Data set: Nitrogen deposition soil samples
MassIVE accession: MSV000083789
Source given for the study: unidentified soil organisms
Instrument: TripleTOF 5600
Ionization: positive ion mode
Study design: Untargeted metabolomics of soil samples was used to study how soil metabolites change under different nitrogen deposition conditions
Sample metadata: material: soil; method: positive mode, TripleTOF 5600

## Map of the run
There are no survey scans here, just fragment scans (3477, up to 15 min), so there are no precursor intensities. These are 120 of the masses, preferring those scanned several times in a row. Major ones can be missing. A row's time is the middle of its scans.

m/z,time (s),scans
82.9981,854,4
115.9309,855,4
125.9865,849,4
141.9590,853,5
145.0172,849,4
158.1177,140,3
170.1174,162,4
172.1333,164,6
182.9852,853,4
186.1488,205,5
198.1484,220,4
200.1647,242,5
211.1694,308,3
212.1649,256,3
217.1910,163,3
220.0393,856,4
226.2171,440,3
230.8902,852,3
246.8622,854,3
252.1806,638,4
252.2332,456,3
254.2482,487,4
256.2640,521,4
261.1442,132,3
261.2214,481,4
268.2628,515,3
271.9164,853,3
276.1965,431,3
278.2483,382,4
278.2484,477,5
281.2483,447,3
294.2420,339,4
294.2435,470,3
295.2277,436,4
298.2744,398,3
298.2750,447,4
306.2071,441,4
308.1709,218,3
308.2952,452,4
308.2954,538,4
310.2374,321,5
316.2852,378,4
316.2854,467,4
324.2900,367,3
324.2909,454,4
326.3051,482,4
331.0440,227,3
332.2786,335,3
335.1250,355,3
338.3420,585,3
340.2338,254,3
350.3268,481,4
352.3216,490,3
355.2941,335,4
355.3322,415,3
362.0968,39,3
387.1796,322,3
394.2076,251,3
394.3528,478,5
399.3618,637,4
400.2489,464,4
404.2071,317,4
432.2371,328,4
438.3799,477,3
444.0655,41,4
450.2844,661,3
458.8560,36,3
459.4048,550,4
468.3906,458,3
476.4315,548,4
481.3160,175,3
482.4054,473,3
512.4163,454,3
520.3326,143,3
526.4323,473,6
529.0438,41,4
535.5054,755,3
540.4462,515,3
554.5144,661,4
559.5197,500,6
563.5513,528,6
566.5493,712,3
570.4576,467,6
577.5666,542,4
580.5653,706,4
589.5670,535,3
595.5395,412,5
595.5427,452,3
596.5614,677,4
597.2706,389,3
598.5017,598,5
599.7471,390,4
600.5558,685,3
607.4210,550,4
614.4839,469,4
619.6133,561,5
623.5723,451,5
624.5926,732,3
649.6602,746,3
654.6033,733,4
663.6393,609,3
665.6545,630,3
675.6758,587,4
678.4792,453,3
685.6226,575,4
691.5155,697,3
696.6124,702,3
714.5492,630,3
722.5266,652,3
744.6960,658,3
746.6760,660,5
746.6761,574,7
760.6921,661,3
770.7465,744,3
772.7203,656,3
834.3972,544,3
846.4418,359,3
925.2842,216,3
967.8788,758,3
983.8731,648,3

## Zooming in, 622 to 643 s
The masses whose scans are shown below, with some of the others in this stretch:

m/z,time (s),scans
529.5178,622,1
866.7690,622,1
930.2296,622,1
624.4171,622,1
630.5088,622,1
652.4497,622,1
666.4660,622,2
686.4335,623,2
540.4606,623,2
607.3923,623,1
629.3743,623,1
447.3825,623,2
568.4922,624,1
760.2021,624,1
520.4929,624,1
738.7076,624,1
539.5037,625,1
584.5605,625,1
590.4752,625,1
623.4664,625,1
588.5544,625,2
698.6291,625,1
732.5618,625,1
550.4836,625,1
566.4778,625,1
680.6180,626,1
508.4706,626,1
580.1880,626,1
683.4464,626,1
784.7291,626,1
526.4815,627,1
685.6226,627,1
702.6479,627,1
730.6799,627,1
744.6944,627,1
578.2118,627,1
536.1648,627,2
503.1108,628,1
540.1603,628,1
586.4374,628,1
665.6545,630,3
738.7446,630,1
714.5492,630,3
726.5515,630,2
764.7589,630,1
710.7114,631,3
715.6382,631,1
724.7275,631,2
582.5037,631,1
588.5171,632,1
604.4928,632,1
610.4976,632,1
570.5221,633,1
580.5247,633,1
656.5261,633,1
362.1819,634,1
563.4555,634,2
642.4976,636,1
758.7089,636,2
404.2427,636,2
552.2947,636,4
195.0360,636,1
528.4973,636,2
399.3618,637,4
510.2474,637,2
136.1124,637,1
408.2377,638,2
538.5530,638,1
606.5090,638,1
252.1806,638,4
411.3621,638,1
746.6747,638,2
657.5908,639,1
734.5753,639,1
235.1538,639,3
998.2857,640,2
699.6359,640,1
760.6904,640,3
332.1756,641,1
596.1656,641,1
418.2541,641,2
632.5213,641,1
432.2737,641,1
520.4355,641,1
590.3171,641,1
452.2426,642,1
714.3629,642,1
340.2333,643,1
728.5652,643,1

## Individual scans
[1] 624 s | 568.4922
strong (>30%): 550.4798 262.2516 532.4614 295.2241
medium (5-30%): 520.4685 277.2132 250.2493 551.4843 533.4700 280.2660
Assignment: Tentatively the lipid Cer 34:2;O4 (C34H65NO5, [M+H]+).
Fragment ions: 262.2516 = C18H32N+ | 280.2660 = C18H34NO+ | 520.4685 = C33H62NO3+ (loss of CH4O2) | 550.4798 = C34H64NO4+ (loss of H2O)

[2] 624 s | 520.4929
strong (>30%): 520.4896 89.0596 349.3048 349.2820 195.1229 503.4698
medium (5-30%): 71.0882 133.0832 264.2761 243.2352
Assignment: Best ion formula, uncertain: C30H66NO5+.

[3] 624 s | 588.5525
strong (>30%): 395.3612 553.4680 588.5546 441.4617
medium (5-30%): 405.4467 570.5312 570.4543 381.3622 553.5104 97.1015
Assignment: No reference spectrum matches. No formula scored well. Fragments with one fitting formula: 97.1015 C7H13+.

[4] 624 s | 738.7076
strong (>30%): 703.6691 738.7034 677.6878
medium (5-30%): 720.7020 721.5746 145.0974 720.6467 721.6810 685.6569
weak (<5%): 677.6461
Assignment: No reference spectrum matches. Formula candidates: C45H92N3O4+ 0.50; C50H92NO2+ 0.27. Assuming C45H92N3O4+: fragments: 721.6810 C45H89N2O4+, 720.7020 C45H90N3O3+, 703.6691 C45H87N2O3+, 685.6569 C45H85N2O2+, 677.6461 C44H85O4+, 145.0974 C6H13N2O2+. Mass differences fit H2O to 720.7020, H2O + NH3 to 703.6691.

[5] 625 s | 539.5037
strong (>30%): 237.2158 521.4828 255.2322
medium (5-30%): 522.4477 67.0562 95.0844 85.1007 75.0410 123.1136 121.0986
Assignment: Best ion formula, uncertain: C34H67O4+. Much of the strong signal is not assigned to this ion.

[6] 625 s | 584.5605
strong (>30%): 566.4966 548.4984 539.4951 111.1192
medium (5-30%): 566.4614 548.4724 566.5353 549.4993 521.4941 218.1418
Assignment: Best ion formula, uncertain: C36H74NO4+. Much of the strong signal is not assigned to this ion.

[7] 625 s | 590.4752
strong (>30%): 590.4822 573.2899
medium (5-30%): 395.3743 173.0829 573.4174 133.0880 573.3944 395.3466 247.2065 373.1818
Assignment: Elutes with scan 1, and together they fit one molecule, C34H65NO5, as [M+H]+ there and [M+Na]+ here. The ion is then C34H65NNaO5+.

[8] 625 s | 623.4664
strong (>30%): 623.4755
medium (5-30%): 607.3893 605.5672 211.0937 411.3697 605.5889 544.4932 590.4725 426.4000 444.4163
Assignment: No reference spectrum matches. No formula scored well.

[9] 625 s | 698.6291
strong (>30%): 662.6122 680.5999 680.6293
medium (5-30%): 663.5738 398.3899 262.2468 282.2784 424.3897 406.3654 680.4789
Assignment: Best ion formula, uncertain: C42H84NO6+.
Fragment ions: 282.2784 = C18H36NO+ | 662.6122 = C42H80NO4+ (loss of 2 H2O)

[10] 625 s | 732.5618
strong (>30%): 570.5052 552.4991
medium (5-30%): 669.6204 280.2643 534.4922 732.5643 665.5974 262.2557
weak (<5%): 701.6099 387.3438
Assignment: Tentatively the lipid HexCer 34:1;O4 (C40H77NO10, [M+H]+).
Fragment ions: 262.2557 = C18H32N+ | 280.2643 = C18H34NO+ | 387.3438 = C23H47O4+ | 534.4922 = C34H64NO3+ | 552.4991 = C34H66NO4+ | 570.5052 = C34H68NO5+ | 732.5643 = C40H78NO10+ (precursor)

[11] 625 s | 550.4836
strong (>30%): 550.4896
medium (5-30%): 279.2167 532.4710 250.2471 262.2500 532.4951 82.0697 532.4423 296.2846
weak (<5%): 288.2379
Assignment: Best ion formula, uncertain: C34H64NO4+.

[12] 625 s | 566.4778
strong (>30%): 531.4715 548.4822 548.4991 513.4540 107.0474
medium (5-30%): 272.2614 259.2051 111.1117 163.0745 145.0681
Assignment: Best ion formula, uncertain: C34H64NO5+. A better scan would help confirm this.

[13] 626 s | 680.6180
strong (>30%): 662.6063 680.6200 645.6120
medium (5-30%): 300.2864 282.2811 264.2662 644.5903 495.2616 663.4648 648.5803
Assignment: Tentatively the lipid Cer 42:2;O4 (C42H81NO5, [M+H]+).
Fragment ions: 282.2811 = C18H36NO+ | 662.6063 = C42H80NO4+ (loss of H2O) | 680.6200 = C42H82NO5+ (precursor)

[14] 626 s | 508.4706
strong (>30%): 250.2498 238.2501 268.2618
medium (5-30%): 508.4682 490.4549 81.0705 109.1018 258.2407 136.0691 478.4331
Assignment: Best ion formula, uncertain: C32H62NO3+. This ion alone may not settle the call.

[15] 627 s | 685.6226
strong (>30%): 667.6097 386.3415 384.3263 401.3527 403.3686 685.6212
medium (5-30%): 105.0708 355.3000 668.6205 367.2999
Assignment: Best ion formula, uncertain: C44H81N2O3+.
Ranked candidates for C44H80N2O3 [M+H]+: CCCCCCCCCCCCCCCCCC(=O)NCc1cccc(CNC(=O)CCCCCCCCCCC(O)CCCCCC)c1 (26%) | other (74%)
Fragment ions: 105.0708 = C8H9+ | 355.3000 = C25H39O+ | 367.2999 = C26H39O+ | 384.3263 = C26H42NO+ | 386.3415 = C26H44NO+ | 401.3527 = C26H45N2O+ | 403.3686 = C26H47N2O+ | 667.6097 = C44H79N2O2+ (loss of H2O) | 685.6212 = C44H81N2O3+ (precursor)

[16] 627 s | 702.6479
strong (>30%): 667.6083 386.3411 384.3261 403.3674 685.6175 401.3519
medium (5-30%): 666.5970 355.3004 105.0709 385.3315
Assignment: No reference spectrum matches. No formula scored well. Mass differences fit NH3 to 685.6175, H2O + NH3 to 667.6083. Fragments with one fitting formula: 105.0709 C8H9+.

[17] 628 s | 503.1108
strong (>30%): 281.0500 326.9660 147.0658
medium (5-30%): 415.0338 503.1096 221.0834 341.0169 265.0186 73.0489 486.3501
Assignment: Reads as siloxane background ion.

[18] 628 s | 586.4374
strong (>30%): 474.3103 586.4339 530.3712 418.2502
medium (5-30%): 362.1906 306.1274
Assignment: C36H61NO3P+; most likely C36H60NO3P as [M+H]+. No structure assigned. Likely class: Benzene and substituted derivatives.
Ranked candidates for C36H60NO3P [M+H]+: CCCCN(CCCC)P(=O)(Oc1ccc(C(C)(C)C)cc1C(C)(C)C)Oc1ccc(C(C)(C)C)cc1C(C)(C)C (in silico) (11%) | CC(C)(C)c1cc(C(C)(C)C)c(OP(N)(=O)Oc2c(C(C)(C)C)cc(C(C)(C)C)cc2C(C)(C)C)c(C(C)(C)C)c1 (in silico) (3%) | other (86%)
Fragment ions: 362.1906 = C20H29NO3P+ | 418.2502 = C24H37NO3P+ | 474.3103 = C28H45NO3P+ | 530.3712 = C32H53NO3P+ (loss of C4H8) | 586.4339 = C36H61NO3P+ (precursor)

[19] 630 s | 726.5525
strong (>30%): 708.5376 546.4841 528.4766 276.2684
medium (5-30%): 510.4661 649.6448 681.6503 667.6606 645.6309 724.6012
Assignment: Probably HexCer 35:3;O3, C41H75NO9, as [M+H]+.
Fragment ions: 276.2684 = C19H34N+ | 528.4766 = C35H62NO2+ | 546.4841 = C35H64NO3+ | 708.5376 = C41H74NO8+ (loss of H2O)

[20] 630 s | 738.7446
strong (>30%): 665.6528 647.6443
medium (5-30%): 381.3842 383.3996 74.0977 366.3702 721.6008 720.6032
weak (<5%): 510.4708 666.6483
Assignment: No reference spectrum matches. Formula candidates: C51H96NO+ 0.10. Fragments with one fitting formula: 74.0977 C4H12N+.

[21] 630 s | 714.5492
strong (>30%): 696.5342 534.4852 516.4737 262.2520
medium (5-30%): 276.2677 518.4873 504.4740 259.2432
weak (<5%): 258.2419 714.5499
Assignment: The ion is C40H76NO9+. Likely class: Sphingolipids.
Fragment ions: 258.2419 = C15H32NO2+ | 259.2432 = C19H31+ | 262.2520 = C18H32N+ | 276.2677 = C19H34N+ | 504.4740 = C33H62NO2+ | 534.4852 = C34H64NO3+ | 714.5499 = C40H76NO9+ (precursor)

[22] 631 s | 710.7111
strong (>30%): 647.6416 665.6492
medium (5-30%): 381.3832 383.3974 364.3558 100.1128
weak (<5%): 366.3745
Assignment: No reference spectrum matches. Formula candidates: C49H92NO+ 0.15. Mass differences fit C2H7N to 665.6492. Fragments with one fitting formula: 100.1128 C6H14N+.

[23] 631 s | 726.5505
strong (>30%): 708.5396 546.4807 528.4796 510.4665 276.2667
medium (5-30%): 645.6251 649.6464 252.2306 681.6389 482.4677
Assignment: C41H76NO9+; most likely C41H75NO9 as [M+H]+. No structure assigned.
Fragment ions: 252.2306 = C16H30NO+ | 276.2667 = C19H34N+ | 528.4796 = C35H62NO2+ | 708.5396 = C41H74NO8+ (loss of H2O)

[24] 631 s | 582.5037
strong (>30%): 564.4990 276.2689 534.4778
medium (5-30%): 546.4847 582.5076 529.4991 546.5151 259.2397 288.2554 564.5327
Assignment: Best ion formula, uncertain: C35H68NO5+. A better scan would help confirm this.
Fragment ions: 276.2689 = C19H34N+ | 288.2554 = C16H34NO3+ | 546.4847 = C35H64NO3+ (loss of 2 H2O) | 564.4990 = C35H66NO4+ (loss of H2O) | 582.5076 = C35H68NO5+ (precursor)

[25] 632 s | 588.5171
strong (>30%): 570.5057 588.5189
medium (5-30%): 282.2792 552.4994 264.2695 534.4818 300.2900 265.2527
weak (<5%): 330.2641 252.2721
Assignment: Tentatively the lipid Cer 34:0;O5 (C34H69NO6, [M+H]+).
Fragment ions: 264.2695 = C18H34N+ | 265.2527 = C18H33O+ | 282.2792 = C18H36NO+ | 300.2900 = C18H38NO2+ | 552.4994 = C34H66NO4+ (loss of 2 H2O) | 570.5057 = C34H68NO5+ (loss of H2O) | 588.5189 = C34H70NO6+ (precursor)

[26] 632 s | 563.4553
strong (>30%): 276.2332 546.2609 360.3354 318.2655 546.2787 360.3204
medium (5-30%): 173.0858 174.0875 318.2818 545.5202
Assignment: The ion is C37H59N2O2+. A better scan would help confirm this.

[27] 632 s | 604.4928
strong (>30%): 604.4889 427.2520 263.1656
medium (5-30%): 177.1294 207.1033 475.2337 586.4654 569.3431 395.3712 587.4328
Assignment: Best ion formula, uncertain: C37H66NO5+.
Fragment ions: 177.1294 = C12H17O+ | 207.1033 = C12H15O3+ | 263.1656 = C16H23O3+ | 395.3712 = C29H47+ | 604.4889 = C37H66NO5+ (precursor)

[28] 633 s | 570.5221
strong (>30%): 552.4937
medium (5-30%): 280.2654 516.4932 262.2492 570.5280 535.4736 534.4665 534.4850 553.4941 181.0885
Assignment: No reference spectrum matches. Formula candidates: C38H68NO2+ 0.66.

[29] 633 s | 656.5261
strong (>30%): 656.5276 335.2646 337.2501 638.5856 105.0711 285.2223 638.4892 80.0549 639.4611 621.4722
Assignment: Best ion formula, uncertain: C41H70NO5+.
Fragment ions: 105.0711 = C8H9+ | 285.2223 = C20H29O+ | 337.2501 = C24H33O+ | 656.5276 = C41H70NO5+ (precursor)

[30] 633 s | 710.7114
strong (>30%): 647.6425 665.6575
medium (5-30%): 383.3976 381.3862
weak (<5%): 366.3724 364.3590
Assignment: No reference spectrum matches. Formula candidates: C49H92NO+ 0.24. Mass differences fit C2H7N to 665.6575.

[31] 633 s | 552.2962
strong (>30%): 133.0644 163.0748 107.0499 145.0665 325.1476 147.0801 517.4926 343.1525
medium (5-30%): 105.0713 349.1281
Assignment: Best ion formula, uncertain: C32H42NO7+.
Fragment ions: 105.0713 = C8H9+ | 107.0499 = C7H7O+ | 133.0644 = C9H9O+ | 145.0665 = C10H9O+ | 147.0801 = C10H11O+ | 163.0748 = C10H11O2+ | 343.1525 = C20H23O5+ | 349.1281 = C18H21O7+

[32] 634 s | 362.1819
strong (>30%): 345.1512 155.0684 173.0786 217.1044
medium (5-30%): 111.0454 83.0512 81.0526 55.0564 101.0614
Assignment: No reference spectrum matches. No formula scored well. Fragments with one fitting formula: 111.0454 C6H7O2+, 101.0614 C5H9O2+.

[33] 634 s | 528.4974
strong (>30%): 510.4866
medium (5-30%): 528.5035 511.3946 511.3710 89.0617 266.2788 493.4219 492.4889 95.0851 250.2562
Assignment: Tentatively the lipid Cer 32:0;O3 (C32H65NO4, [M+H]+).
Fragment ions: 95.0851 = C7H11+ | 510.4866 = C32H64NO3+ (loss of H2O) | 528.5035 = C32H66NO4+ (precursor)

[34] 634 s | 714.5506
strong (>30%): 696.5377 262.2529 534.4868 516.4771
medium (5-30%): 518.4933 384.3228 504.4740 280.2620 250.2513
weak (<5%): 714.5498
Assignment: Tentatively the lipid HexCer 34:2;O3 (C40H75NO9, [M+H]+).
Fragment ions: 250.2513 = C17H32N+ | 262.2529 = C18H32N+ | 280.2620 = C18H34NO+ | 504.4740 = C33H62NO2+ | 516.4771 = C34H62NO2+ | 518.4933 = C34H64NO2+ | 534.4868 = C34H64NO3+ | 696.5377 = C40H74NO8+ (loss of H2O) | 714.5498 = C40H76NO9+ (precursor)

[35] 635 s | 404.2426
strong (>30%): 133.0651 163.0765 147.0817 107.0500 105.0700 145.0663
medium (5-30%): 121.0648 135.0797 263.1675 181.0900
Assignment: C23H34NO5+; most likely C23H33NO5 as [M+H]+. No structure assigned.
Fragment ions: 105.0700 = C8H9+ | 107.0500 = C7H7O+ | 121.0648 = C8H9O+ | 133.0651 = C9H9O+ | 135.0797 = C9H11O+ | 145.0663 = C10H9O+ | 147.0817 = C10H11O+ | 163.0765 = C10H11O2+

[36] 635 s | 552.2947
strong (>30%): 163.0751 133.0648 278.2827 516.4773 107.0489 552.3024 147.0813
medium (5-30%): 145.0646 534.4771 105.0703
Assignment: Best ion formula, uncertain: C32H42NO7+.
Fragment ions: 105.0703 = C8H9+ | 107.0489 = C7H7O+ | 133.0648 = C9H9O+ | 145.0646 = C10H9O+ | 147.0813 = C10H11O+ | 163.0751 = C10H11O2+ | 552.3024 = C32H42NO7+ (precursor)

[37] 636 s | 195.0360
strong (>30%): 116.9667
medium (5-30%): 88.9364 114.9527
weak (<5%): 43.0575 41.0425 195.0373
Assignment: Reads as inorganic or metal-containing ion.

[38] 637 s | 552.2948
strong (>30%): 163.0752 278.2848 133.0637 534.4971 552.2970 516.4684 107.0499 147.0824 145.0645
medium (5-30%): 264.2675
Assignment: Best ion formula, uncertain: C32H42NO7+.
Fragment ions: 107.0499 = C7H7O+ | 133.0637 = C9H9O+ | 145.0645 = C10H9O+ | 163.0752 = C10H11O2+ | 264.2675 = C18H34N+ | 552.2970 = C32H42NO7+ (precursor)

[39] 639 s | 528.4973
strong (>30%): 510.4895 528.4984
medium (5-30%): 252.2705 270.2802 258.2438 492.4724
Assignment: Tentatively the lipid Cer 32:0;O3 (C32H65NO4, [M+H]+).
Fragment ions: 252.2705 = C17H34N+ | 258.2438 = C15H32NO2+ | 270.2802 = C17H36NO+ | 510.4895 = C32H64NO3+ (loss of H2O) | 528.4984 = C32H66NO4+ (precursor)

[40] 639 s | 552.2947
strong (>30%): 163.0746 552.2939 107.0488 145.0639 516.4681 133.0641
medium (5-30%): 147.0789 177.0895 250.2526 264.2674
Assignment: C32H42NO7+; most likely C32H38O7 as [M+NH4]+. No structure assigned.
Fragment ions: 107.0488 = C7H7O+ | 133.0641 = C9H9O+ | 145.0639 = C10H9O+ | 163.0746 = C10H11O2+ | 177.0895 = C11H13O2+ | 250.2526 = C17H32N+ | 264.2674 = C18H34N+ | 552.2939 = C32H42NO7+ (precursor)

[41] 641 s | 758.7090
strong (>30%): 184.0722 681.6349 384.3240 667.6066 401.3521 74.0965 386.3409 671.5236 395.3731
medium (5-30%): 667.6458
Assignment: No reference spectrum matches. No formula scored well. Mass differences fit C3H9NO2 to 667.6458. Fragments with one fitting formula: 74.0965 C4H12N+.

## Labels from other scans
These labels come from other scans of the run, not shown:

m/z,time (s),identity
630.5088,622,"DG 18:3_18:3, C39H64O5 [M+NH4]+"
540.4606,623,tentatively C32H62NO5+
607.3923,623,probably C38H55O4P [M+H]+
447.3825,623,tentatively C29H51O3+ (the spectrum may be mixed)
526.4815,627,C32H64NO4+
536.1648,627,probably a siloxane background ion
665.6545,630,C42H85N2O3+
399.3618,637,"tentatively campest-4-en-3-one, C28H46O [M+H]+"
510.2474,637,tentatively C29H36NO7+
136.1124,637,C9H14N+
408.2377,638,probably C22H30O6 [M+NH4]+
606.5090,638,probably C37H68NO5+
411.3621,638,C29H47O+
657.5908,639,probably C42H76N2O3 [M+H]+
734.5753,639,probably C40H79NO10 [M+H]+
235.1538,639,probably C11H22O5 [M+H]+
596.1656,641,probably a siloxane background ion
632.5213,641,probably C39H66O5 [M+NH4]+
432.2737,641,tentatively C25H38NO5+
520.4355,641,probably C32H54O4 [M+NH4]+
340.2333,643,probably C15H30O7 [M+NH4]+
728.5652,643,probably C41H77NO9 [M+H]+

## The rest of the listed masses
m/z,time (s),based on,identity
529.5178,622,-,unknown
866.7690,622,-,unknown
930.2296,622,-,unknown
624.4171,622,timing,probably [M+NH4]+ of the molecule that gives 607.3923 (C38H55O4P)
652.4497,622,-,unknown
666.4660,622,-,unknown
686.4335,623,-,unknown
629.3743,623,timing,probably [M+Na]+ of the molecule that gives 607.3923 (C38H55O4P)
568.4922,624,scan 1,"tentatively Cer 34:2;O4, C34H65NO5 [M+H]+"
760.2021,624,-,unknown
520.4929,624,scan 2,tentatively C30H66NO5+
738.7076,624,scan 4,unknown
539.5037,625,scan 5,tentatively C34H67O4+ (the spectrum may be mixed)
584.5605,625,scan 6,tentatively C36H74NO4+ (the spectrum may be mixed)
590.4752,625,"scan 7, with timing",probably [M+Na]+ of the molecule that gives 568.4922 (tentatively Cer 34:2;O4)
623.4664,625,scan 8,unknown
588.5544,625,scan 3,unknown
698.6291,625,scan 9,tentatively C42H84NO6+
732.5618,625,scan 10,"tentatively HexCer 34:1;O4, C40H77NO10 [M+H]+"
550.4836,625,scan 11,tentatively C34H64NO4+
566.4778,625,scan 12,tentatively C34H64NO5+
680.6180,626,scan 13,"tentatively Cer 42:2;O4, C42H81NO5 [M+H]+"
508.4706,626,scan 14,tentatively C32H62NO3+
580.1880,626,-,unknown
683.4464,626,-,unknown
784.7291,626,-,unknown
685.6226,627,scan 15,tentatively C44H81N2O3+
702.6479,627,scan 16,unknown
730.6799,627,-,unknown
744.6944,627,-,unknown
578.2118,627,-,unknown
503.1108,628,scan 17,probably a siloxane background ion
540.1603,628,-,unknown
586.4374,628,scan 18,probably C36H60NO3P [M+H]+
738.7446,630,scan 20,unknown
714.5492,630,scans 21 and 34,"tentatively HexCer 34:2;O3, C40H75NO9 [M+H]+"
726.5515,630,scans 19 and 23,"likely HexCer 35:3;O3, C41H75NO9 [M+H]+"
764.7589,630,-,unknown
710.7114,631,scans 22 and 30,unknown
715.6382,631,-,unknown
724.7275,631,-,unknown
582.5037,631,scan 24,tentatively C35H68NO5+
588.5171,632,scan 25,"tentatively Cer 34:0;O5, C34H69NO6 [M+H]+"
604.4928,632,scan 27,tentatively C37H66NO5+
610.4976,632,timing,probably [M+Na]+ of the molecule that gives 588.5171 (tentatively Cer 34:0;O5)
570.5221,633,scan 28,unknown
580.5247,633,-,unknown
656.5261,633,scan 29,tentatively C41H70NO5+
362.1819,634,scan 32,unknown
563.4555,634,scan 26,probably C37H59N2O2+
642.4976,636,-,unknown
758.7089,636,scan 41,unknown
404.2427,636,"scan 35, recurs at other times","probably C23H33NO5 [M+H]+ (perhaps background, or a peak's tail)"
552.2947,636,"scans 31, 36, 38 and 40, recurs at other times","probably C32H38O7 [M+NH4]+ (perhaps background, or a peak's tail)"
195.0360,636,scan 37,probably an inorganic or metal-containing ion
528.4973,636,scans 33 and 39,"tentatively Cer 32:0;O3, C32H65NO4 [M+H]+"
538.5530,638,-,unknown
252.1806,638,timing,probably [M+NH4]+ of the molecule that gives 235.1538 (C11H22O5)
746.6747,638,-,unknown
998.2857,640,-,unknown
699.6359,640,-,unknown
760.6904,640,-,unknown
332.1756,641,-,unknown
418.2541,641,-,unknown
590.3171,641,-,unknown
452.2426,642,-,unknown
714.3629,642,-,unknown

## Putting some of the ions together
- At 623 s, 3 masses probably come from one molecule, C38H55O4P: 607.3923 [M+H]+, 629.3743 [M+Na]+ and 624.4171 [M+NH4]+.
- At 624 s, 2 masses probably come from one molecule, tentatively Cer 34:2;O4 (C34H65NO5): 568.4922 [M+H]+ and 590.4752 [M+Na]+.
- At 632 s, 2 masses probably come from one molecule, tentatively Cer 34:0;O5 (C34H69NO6): 588.5171 [M+H]+ and 610.4976 [M+Na]+.
- At 639 s, 2 masses probably come from one molecule, C11H22O5: 235.1538 [M+H]+ and 252.1806 [M+NH4]+.